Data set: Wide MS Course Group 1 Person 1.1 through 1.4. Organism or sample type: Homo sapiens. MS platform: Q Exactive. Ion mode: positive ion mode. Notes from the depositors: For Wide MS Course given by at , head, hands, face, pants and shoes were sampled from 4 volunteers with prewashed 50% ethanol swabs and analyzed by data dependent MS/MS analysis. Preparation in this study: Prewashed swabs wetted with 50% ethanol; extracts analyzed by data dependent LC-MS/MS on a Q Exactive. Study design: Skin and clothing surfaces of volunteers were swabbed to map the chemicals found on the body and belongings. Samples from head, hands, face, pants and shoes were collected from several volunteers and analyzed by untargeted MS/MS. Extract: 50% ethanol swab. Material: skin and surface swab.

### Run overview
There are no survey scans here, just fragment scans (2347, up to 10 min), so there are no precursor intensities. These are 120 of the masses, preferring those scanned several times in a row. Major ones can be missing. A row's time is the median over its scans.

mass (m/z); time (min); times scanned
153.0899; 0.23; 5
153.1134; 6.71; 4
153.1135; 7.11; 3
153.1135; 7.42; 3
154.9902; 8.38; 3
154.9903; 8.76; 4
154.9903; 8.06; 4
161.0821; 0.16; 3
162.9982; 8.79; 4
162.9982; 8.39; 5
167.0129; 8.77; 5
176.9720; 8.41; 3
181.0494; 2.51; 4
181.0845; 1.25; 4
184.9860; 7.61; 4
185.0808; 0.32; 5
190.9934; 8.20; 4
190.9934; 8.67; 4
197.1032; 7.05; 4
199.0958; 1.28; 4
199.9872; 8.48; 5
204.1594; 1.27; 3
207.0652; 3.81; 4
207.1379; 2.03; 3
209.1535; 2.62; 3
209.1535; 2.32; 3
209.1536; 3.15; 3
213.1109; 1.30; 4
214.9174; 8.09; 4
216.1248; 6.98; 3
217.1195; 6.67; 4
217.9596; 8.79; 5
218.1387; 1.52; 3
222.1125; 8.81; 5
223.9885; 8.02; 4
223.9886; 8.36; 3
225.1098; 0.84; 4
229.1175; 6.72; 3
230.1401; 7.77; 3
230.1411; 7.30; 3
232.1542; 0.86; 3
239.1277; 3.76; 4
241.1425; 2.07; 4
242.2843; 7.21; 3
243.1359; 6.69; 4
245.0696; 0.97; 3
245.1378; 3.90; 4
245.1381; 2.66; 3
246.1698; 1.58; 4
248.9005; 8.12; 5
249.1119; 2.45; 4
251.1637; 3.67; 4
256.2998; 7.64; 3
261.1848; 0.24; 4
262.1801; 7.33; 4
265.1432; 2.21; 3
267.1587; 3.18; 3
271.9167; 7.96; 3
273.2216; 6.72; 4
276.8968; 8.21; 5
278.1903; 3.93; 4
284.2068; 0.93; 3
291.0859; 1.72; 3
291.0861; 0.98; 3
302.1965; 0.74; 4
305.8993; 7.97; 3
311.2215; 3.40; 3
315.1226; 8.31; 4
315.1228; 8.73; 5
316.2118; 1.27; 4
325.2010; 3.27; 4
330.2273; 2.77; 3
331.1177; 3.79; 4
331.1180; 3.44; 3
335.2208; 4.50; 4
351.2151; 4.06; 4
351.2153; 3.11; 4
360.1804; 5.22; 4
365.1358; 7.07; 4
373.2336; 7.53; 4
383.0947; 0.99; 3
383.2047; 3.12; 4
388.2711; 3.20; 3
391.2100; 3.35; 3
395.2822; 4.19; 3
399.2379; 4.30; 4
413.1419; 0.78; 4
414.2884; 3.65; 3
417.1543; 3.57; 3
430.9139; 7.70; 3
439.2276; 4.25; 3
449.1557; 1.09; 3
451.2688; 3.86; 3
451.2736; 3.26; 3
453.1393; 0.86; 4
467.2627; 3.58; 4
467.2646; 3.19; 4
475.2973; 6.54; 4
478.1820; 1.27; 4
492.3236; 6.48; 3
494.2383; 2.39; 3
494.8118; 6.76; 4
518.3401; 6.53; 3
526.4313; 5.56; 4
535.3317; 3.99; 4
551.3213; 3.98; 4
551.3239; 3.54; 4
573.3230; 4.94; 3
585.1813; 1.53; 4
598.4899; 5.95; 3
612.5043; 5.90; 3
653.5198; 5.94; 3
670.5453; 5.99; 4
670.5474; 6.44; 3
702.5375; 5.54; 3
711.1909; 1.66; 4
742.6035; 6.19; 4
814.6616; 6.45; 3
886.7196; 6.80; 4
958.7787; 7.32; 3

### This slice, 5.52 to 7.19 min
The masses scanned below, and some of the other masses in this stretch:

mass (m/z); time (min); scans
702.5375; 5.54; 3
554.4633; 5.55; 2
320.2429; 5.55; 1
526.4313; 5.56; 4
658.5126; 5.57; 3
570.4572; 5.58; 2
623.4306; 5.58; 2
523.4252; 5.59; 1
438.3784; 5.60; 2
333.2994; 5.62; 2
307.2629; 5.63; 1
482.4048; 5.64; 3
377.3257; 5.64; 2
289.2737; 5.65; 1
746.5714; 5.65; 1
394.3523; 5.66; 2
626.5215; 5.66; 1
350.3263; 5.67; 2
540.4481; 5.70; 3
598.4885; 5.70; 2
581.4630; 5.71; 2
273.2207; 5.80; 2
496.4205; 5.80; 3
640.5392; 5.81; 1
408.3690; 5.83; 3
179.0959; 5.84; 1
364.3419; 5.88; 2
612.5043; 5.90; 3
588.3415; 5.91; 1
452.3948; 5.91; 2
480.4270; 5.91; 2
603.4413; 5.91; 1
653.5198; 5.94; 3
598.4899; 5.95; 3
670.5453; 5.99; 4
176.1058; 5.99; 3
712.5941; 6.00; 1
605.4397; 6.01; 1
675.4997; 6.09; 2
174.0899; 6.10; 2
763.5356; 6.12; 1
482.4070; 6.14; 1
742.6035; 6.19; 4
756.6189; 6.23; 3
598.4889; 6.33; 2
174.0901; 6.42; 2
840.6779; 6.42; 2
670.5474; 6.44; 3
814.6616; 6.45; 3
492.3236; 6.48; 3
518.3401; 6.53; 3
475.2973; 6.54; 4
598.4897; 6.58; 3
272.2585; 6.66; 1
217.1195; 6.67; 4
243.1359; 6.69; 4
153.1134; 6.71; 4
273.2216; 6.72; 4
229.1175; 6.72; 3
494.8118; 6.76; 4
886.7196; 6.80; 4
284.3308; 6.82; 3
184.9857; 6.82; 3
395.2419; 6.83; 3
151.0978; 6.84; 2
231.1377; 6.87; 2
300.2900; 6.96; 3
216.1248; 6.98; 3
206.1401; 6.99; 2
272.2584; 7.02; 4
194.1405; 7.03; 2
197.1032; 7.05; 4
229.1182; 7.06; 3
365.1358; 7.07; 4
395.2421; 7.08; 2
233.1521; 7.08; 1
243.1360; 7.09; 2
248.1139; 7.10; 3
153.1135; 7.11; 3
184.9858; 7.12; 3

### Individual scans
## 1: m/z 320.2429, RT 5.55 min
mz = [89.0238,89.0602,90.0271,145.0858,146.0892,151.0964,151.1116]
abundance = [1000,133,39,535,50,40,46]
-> Tentatively dibutyl 2-butoxybutanedioate, CCCCOC(=O)CC(OCCCC)C(=O)OCCCC (C16H30O5, [M+NH4]+).
Chance of each structure for C16H30O5 [M+NH4]+: dibutyl 2-butoxybutanedioate, CCCCOC(=O)CC(OCCCC)C(=O)OCCCC 52%; bis(2-methylpropyl) 2-(2-methylpropoxy)butanedioate, CC(C)COC(=O)CC(OCC(C)C)C(=O)OCC(C)C 15%; bis(2-methylpropyl) 2-butoxybutanedioate, CCCCOC(CC(=O)OCC(C)C)C(=O)OCC(C)C 4%; none of these 29%
Annotated peaks: 151.1116 C10H15O+; 145.0858 C7H13O3+; 89.0602 C4H9O2+; 89.0238 C3H5O3+

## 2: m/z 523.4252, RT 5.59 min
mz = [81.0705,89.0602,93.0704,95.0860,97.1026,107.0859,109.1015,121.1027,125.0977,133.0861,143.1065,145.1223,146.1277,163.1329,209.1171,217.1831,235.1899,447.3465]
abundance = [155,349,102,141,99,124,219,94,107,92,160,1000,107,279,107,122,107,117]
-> Small ions: 163.1329 C8H19O3+, 133.0861 C6H13O3+, 109.1015 C8H13+, 107.0859 C8H11+, 95.0860 C7H11+, 93.0704 C7H9+, 89.0602 C4H9O2+, 81.0705 C6H9+. Possible markers: 89.0602 (polyethylene glycol unit).

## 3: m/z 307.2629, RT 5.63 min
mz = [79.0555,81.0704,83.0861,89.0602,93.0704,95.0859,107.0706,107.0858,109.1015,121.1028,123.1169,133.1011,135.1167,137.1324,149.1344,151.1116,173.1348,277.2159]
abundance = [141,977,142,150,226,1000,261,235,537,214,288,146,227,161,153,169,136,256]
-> Likely formula C20H34O2 ([M+H]+, ion C20H35O2+).
Annotated peaks: 277.2159 C18H29O2+ (loss of C2H6); 151.1116 C10H15O+; 137.1324 C10H17+; 135.1167 C10H15+; 133.1011 C10H13+; 123.1169 C9H15+; 109.1015 C8H13+; 107.0858 C8H11+; 95.0859 C7H11+; 93.0704 C7H9+; 83.0861 C6H11+; 81.0704 C6H9+

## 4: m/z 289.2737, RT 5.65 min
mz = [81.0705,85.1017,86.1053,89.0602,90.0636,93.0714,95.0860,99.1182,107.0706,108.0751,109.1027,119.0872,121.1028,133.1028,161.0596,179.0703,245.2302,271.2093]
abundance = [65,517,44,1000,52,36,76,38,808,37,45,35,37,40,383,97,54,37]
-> Ion formula probably C17H37O3+. The call may need more than this one scan.
Annotated peaks: 107.0706 C4H11O3+; 95.0860 C7H11+; 85.1017 C6H13+; 81.0705 C6H9+

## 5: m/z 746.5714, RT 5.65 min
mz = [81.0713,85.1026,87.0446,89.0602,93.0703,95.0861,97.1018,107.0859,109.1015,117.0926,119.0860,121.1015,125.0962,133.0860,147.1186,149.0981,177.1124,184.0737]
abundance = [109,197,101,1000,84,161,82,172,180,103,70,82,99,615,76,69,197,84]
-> Small ions: 133.0860 C6H13O3+, 121.1015 C9H13+, 119.0860 C9H11+, 109.1015 C8H13+, 107.0859 C8H11+, 97.1018 C7H13+, 95.0861 C7H11+, 93.0703 C7H9+, 89.0602 C4H9O2+, 87.0446 C4H7O2+. Possible markers: 133.0860 (polyethylene glycol unit), 89.0602 (polyethylene glycol unit).

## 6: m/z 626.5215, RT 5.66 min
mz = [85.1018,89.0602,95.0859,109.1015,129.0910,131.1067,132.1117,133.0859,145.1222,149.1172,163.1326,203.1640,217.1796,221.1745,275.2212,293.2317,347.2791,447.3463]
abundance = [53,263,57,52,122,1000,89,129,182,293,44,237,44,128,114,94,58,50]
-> Ion formula probably C33H72NO9+.
Annotated peaks: 293.2317 C15H33O5+; 275.2212 C15H31O4+; 221.1745 C11H25O4+; 217.1796 C12H25O3+; 203.1640 C11H23O3+; 163.1326 C8H19O3+; 149.1172 C7H17O3+; 145.1222 C8H17O2+; 131.1067 C7H15O2+; 129.0910 C7H13O2+; 109.1015 C8H13+; 95.0859 C7H11+; 85.1018 C6H13+

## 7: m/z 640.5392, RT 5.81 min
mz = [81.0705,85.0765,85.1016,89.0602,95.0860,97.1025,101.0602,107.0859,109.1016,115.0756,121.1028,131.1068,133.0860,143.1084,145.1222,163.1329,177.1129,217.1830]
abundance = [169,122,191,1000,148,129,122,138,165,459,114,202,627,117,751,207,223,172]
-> Small ions: 163.1329 C8H19O3+, 133.0860 C6H13O3+, 131.1068 C7H15O2+, 115.0756 C6H11O2+, 109.1016 C8H13+, 107.0859 C8H11+, 101.0602 C5H9O2+, 95.0860 C7H11+, 89.0602 C4H9O2+, 85.1016 C6H13+, 85.0765 C4H9N2+, 81.0705 C6H9+. Possible markers: 133.0860 (polyethylene glycol unit), 89.0602 (polyethylene glycol unit).

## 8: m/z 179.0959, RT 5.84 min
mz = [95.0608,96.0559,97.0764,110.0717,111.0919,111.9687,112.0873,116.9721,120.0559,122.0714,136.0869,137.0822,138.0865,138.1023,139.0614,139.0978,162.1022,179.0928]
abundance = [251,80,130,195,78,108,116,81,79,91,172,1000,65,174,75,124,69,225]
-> Unassigned.

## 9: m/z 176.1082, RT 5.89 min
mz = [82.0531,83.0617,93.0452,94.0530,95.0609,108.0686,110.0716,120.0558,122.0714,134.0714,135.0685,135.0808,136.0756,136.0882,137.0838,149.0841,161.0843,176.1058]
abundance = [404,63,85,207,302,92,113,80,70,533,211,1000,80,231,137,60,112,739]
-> Ion formula probably C11H14NO+.
Annotated peaks: 176.1058 C11H14NO+ precursor; 161.0843 C10H11NO+•; 137.0838 C8H11NO+•; 136.0882 C9H12O+•; 136.0756 C8H10NO+ (loss of C3H4)

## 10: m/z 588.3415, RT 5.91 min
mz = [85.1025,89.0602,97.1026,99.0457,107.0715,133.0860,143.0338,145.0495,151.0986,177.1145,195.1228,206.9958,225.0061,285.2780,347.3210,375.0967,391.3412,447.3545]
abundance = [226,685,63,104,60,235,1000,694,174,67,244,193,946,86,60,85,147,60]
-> Small ions: 133.0860 C6H13O3+, 89.0602 C4H9O2+. Possible markers: 133.0860 (polyethylene glycol unit), 89.0602 (polyethylene glycol unit).

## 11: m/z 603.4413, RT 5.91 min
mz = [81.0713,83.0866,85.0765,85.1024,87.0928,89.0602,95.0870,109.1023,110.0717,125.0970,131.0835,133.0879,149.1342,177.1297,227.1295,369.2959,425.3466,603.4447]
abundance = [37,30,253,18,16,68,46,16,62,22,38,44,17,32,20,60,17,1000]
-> Ion formula probably C31H64NaO9+. Another ion of the same compound would help confirm this.

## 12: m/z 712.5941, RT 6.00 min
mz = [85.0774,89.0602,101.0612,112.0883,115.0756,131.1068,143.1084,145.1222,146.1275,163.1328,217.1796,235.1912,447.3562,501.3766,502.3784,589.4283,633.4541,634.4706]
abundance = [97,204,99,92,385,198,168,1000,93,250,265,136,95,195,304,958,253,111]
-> Small ions: 163.1328 C8H19O3+, 131.1068 C7H15O2+, 115.0756 C6H11O2+, 89.0602 C4H9O2+. Possible markers: 89.0602 (polyethylene glycol unit).

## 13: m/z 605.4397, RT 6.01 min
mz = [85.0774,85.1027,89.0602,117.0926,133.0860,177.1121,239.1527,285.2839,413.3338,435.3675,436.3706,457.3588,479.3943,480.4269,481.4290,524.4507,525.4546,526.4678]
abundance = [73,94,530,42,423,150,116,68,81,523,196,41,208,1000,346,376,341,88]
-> Small ions: 133.0860 C6H13O3+, 89.0602 C4H9O2+. Possible markers: 133.0860 (polyethylene glycol unit), 89.0602 (polyethylene glycol unit).

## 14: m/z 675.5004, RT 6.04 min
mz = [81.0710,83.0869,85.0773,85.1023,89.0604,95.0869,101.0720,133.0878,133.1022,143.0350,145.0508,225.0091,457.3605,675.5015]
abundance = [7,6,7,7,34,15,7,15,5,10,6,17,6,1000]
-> Ion formula probably C35H72NaO10+. Another ion of the same compound would help confirm this.

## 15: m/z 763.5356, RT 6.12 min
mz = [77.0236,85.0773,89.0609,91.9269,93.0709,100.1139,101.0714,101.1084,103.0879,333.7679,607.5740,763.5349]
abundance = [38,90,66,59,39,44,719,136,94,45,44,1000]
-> Small ions: 101.0714 C4H9N2O+, 77.0236 C2H5O3+.

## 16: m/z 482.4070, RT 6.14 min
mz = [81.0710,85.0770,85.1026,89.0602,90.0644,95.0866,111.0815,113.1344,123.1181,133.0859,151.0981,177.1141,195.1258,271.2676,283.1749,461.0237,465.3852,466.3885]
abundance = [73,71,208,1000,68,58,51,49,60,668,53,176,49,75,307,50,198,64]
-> Ion formula probably C25H56NO7+. This scan alone may not settle the call.
Chance of each structure for C25H52O7 [M+NH4]+: CCCCCCCCCCCCCOCCOCCOCCOCCOCCOCCO 24%; CC(C)CCCCCCCCCCOCCOCCOCCOCCOCCOCCO 8%; none of these 68%
Annotated peaks: 283.1749 C12H27O7+; 111.0815 C7H11O+; 95.0866 C7H11+; 81.0710 C6H9+

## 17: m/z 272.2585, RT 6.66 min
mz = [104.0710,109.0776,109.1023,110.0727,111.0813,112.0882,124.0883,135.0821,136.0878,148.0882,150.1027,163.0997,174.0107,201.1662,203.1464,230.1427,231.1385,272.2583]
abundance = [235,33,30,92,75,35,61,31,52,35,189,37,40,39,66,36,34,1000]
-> Ion formula probably C16H34NO2+. This scan alone may not settle the call.

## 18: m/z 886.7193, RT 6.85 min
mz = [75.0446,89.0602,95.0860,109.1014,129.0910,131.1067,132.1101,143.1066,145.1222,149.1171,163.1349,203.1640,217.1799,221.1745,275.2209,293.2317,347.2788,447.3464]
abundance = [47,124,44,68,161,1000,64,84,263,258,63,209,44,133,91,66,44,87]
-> Small ions: 149.1171 C7H17O3+, 109.1014 C8H13+, 89.0602 C4H9O2+.

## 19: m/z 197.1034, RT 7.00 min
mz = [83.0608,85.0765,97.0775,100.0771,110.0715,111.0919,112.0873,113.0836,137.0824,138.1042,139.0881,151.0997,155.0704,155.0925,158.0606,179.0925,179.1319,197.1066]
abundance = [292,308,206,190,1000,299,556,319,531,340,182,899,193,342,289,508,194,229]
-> Likely formula C8H12N4O2 ([M+H]+, ion C8H13N4O2+).
Chance of each structure for C8H12N4O2 [M+H]+: 2-acetamido-3-(1H-imidazol-5-yl)propanamide, CC(=O)NC(Cc1cnc[nH]1)C(N)=O 9%; N-acetyl-2-amino-3-(1H-imidazol-5-yl)propanamide, CC(=O)NC(=O)C(N)Cc1cnc[nH]1 6%; CC(=N)NC(Cc1cnc[nH]1)C(=O)O (in silico) 3%; none of these 82%
Annotated peaks: 179.0925 C8H11N4O+ (loss of H2O); 155.0925 C6H11N4O+ (loss of C2H2O); 137.0824 C6H9N4+ (loss of C2H4O2); 112.0873 C5H10N3+ (loss of C3H3NO2); 111.0919 C6H11N2+ (loss of C2H2N2O2); 110.0715 C5H8N3+ (loss of C3H5NO2); 85.0765 C4H9N2+; 83.0608 C4H7N2+

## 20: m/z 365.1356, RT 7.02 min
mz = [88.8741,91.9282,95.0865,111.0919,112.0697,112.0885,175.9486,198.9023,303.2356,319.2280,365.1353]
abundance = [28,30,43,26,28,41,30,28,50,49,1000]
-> Composition C20H22NaO5+; not identified further. Another ion of the same compound would help confirm this.

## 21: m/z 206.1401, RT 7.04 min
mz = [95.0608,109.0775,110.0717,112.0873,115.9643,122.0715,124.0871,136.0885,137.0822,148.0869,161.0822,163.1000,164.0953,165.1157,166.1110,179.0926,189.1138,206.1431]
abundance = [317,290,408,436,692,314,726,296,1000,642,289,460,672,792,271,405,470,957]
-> Precursor loses NH3 to 189.1138, C2H7N to 161.0822. Small ions: 148.0869 C8H10N3+, 124.0871 C6H10N3+, 122.0715 C6H8N3+, 95.0608 C5H7N2+.

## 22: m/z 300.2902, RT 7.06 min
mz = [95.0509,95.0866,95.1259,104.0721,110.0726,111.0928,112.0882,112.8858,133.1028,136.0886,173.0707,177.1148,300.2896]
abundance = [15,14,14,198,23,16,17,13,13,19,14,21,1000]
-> Ion formula probably C18H38NO2+.

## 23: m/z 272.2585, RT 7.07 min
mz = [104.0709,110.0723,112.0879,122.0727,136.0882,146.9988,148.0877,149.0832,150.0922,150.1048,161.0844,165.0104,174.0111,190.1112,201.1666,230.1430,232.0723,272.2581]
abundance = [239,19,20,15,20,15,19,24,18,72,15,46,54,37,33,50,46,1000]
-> Candidate ion formulas, none certain: C16H34NO2+ 0.17. Small ions: 104.0709 C4H10NO2+.

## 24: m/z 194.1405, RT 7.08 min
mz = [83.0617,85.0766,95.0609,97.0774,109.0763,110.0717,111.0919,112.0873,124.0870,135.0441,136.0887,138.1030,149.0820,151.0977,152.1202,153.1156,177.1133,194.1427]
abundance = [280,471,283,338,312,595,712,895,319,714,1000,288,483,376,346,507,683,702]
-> Precursor loses NH3 to 177.1133, C2H7N to 149.0820. Small ions: 124.0870 C6H10N3+, 111.0919 C6H11N2+, 109.0763 C6H9N2+, 95.0609 C5H7N2+, 85.0766 C4H9N2+.

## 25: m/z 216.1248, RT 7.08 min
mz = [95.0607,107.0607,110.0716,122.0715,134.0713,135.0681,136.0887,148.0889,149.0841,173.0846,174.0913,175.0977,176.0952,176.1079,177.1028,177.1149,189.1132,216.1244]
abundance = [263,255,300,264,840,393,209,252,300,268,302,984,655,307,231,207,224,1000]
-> Composition C11H14N5+; not identified further. This scan alone may not settle the call.

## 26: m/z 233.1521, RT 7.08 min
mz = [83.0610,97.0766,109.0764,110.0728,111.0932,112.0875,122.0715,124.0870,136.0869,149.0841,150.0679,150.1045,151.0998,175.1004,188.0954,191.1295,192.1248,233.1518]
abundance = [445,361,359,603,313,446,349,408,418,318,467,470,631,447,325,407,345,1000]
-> Ion formula probably C11H17N6+. Another ion of the same compound would help confirm this.

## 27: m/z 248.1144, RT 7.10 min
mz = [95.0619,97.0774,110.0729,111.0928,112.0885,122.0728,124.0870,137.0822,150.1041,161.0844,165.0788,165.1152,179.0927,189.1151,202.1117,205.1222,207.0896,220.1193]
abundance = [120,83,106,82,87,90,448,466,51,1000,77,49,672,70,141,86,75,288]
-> Ion formula probably C11H14N5O2+.
Annotated peaks: 220.1193 C10H14N5O+ (loss of CO); 179.0927 C8H11N4O+ (loss of C3H3NO); 137.0822 C6H9N4+; 124.0870 C6H10N3+

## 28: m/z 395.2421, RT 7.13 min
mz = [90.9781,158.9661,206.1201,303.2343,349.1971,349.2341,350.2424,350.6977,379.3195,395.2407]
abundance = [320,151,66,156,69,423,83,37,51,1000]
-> Ion formula probably C20H36NaO6+.

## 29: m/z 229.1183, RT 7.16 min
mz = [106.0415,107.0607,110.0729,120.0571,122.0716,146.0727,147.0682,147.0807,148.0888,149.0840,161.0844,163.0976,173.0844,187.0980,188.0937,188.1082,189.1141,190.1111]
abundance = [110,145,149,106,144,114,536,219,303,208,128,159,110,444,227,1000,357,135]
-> Ion formula probably C11H13N6+. The call may need more than this one scan. Some main peaks are unassigned, so the spectrum may be mixed.

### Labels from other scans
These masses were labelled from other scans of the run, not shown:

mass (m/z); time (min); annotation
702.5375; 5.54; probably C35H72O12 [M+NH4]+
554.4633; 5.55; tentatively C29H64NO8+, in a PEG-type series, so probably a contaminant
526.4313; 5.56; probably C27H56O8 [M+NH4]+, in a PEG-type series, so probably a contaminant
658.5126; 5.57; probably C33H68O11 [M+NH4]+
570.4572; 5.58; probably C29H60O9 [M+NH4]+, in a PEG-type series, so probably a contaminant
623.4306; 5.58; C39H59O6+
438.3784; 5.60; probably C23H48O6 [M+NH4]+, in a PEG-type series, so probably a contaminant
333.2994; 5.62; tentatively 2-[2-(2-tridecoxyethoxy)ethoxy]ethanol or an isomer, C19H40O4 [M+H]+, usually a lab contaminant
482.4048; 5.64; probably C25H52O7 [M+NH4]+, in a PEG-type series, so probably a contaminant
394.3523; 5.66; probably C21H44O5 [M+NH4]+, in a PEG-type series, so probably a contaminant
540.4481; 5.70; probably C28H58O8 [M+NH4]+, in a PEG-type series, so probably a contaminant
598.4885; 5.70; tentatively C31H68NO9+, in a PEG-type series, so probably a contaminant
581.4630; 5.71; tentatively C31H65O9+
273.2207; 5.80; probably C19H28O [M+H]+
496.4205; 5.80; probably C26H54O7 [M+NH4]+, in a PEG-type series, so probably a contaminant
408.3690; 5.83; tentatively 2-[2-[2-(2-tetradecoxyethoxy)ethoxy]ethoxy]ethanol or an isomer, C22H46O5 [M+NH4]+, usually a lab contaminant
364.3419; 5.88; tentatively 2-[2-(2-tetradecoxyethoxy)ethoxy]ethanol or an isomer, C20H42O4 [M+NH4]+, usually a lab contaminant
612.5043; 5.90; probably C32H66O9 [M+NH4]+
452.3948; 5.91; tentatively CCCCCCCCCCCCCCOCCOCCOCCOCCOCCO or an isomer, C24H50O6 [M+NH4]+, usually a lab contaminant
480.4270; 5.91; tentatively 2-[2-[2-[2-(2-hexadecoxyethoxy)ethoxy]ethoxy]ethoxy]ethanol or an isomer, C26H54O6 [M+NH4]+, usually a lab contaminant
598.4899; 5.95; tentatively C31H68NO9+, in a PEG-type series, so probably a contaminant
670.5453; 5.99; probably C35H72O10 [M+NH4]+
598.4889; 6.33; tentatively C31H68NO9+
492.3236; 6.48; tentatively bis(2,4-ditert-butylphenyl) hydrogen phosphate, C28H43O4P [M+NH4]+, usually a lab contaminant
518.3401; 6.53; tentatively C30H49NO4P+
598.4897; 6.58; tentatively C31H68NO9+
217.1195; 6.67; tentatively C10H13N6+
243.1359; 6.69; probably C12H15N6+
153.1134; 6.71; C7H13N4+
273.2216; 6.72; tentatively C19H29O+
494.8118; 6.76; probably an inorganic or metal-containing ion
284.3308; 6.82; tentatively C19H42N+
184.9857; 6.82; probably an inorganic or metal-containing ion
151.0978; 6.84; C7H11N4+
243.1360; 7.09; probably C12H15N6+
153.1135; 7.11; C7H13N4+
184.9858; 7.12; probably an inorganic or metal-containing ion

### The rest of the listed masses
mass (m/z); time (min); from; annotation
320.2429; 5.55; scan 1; tentatively dibutyl 2-butoxybutanedioate, C16H30O5 [M+NH4]+, usually a lab contaminant
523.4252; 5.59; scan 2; no label
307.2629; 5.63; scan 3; probably C20H34O2 [M+H]+
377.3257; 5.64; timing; probably [M+H]+ of the molecule that gives 394.3523 (C21H44O5), in a PEG-type series, so probably a contaminant
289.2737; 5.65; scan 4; tentatively C17H37O3+
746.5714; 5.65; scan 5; no label
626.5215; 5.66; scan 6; tentatively C33H72NO9+
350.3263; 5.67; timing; probably [M+NH4]+ of the molecule that gives 333.2994 (tentatively 2-[2-(2-tridecoxyethoxy)ethoxy]ethanol or an isomer), usually a lab contaminant
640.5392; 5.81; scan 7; no label
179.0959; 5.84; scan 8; no label
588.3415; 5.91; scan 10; no label
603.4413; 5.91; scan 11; tentatively C31H64NaO9+
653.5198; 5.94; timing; probably [M+H]+ of the molecule that gives 670.5453 (C35H72O10)
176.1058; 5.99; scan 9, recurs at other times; tentatively C11H14NO+ (perhaps background, or a peak's tail)
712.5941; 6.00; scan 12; no label
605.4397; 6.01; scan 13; no label
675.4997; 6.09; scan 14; tentatively C35H72NaO10+
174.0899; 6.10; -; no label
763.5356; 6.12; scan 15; no label
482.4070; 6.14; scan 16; tentatively C25H56NO7+, in a PEG-type series, so probably a contaminant
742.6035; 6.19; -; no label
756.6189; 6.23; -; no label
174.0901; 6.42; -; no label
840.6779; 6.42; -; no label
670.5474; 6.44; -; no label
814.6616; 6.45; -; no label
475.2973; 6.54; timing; probably [M+H]+ of the molecule that gives 492.3236 (C28H43O4P), usually a lab contaminant
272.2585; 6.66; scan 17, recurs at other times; tentatively C16H34NO2+ (perhaps background, or a peak's tail)
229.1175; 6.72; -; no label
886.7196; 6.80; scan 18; no label
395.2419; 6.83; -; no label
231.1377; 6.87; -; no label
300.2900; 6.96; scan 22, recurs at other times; tentatively C18H38NO2+ (perhaps background, or a peak's tail)
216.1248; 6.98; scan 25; probably C11H14N5+
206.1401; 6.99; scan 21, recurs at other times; no label (perhaps background, or a peak's tail)
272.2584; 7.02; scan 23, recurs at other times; no label (perhaps background, or a peak's tail)
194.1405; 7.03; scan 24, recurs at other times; no label (perhaps background, or a peak's tail)
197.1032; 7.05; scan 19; probably C8H12N4O2 [M+H]+
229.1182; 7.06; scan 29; tentatively C11H13N6+ (the spectrum may be mixed)
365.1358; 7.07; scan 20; probably C20H22NaO5+
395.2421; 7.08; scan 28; tentatively C20H36NaO6+
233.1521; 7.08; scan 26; tentatively C11H17N6+
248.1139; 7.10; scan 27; tentatively C11H14N5O2+

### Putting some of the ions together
- At 5.62 min, 2 masses probably come from one molecule, tentatively 2-[2-(2-tridecoxyethoxy)ethoxy]ethanol or an isomer (C19H40O4), usually a lab contaminant: 333.2994 [M+H]+ and 350.3263 [M+NH4]+.
- At 5.66 min, 2 masses probably come from one molecule, C21H44O5, in a PEG-type series, so probably a contaminant: 394.3523 [M+NH4]+ and 377.3257 [M+H]+.
- At 5.99 min, 2 masses probably come from one molecule, C35H72O10: 670.5453 [M+NH4]+ and 653.5198 [M+H]+.
- At 6.48 min, 2 masses probably come from one molecule, tentatively bis(2,4-ditert-butylphenyl) hydrogen phosphate (C28H43O4P), usually a lab contaminant: 492.3236 [M+NH4]+ and 475.2973 [M+H]+.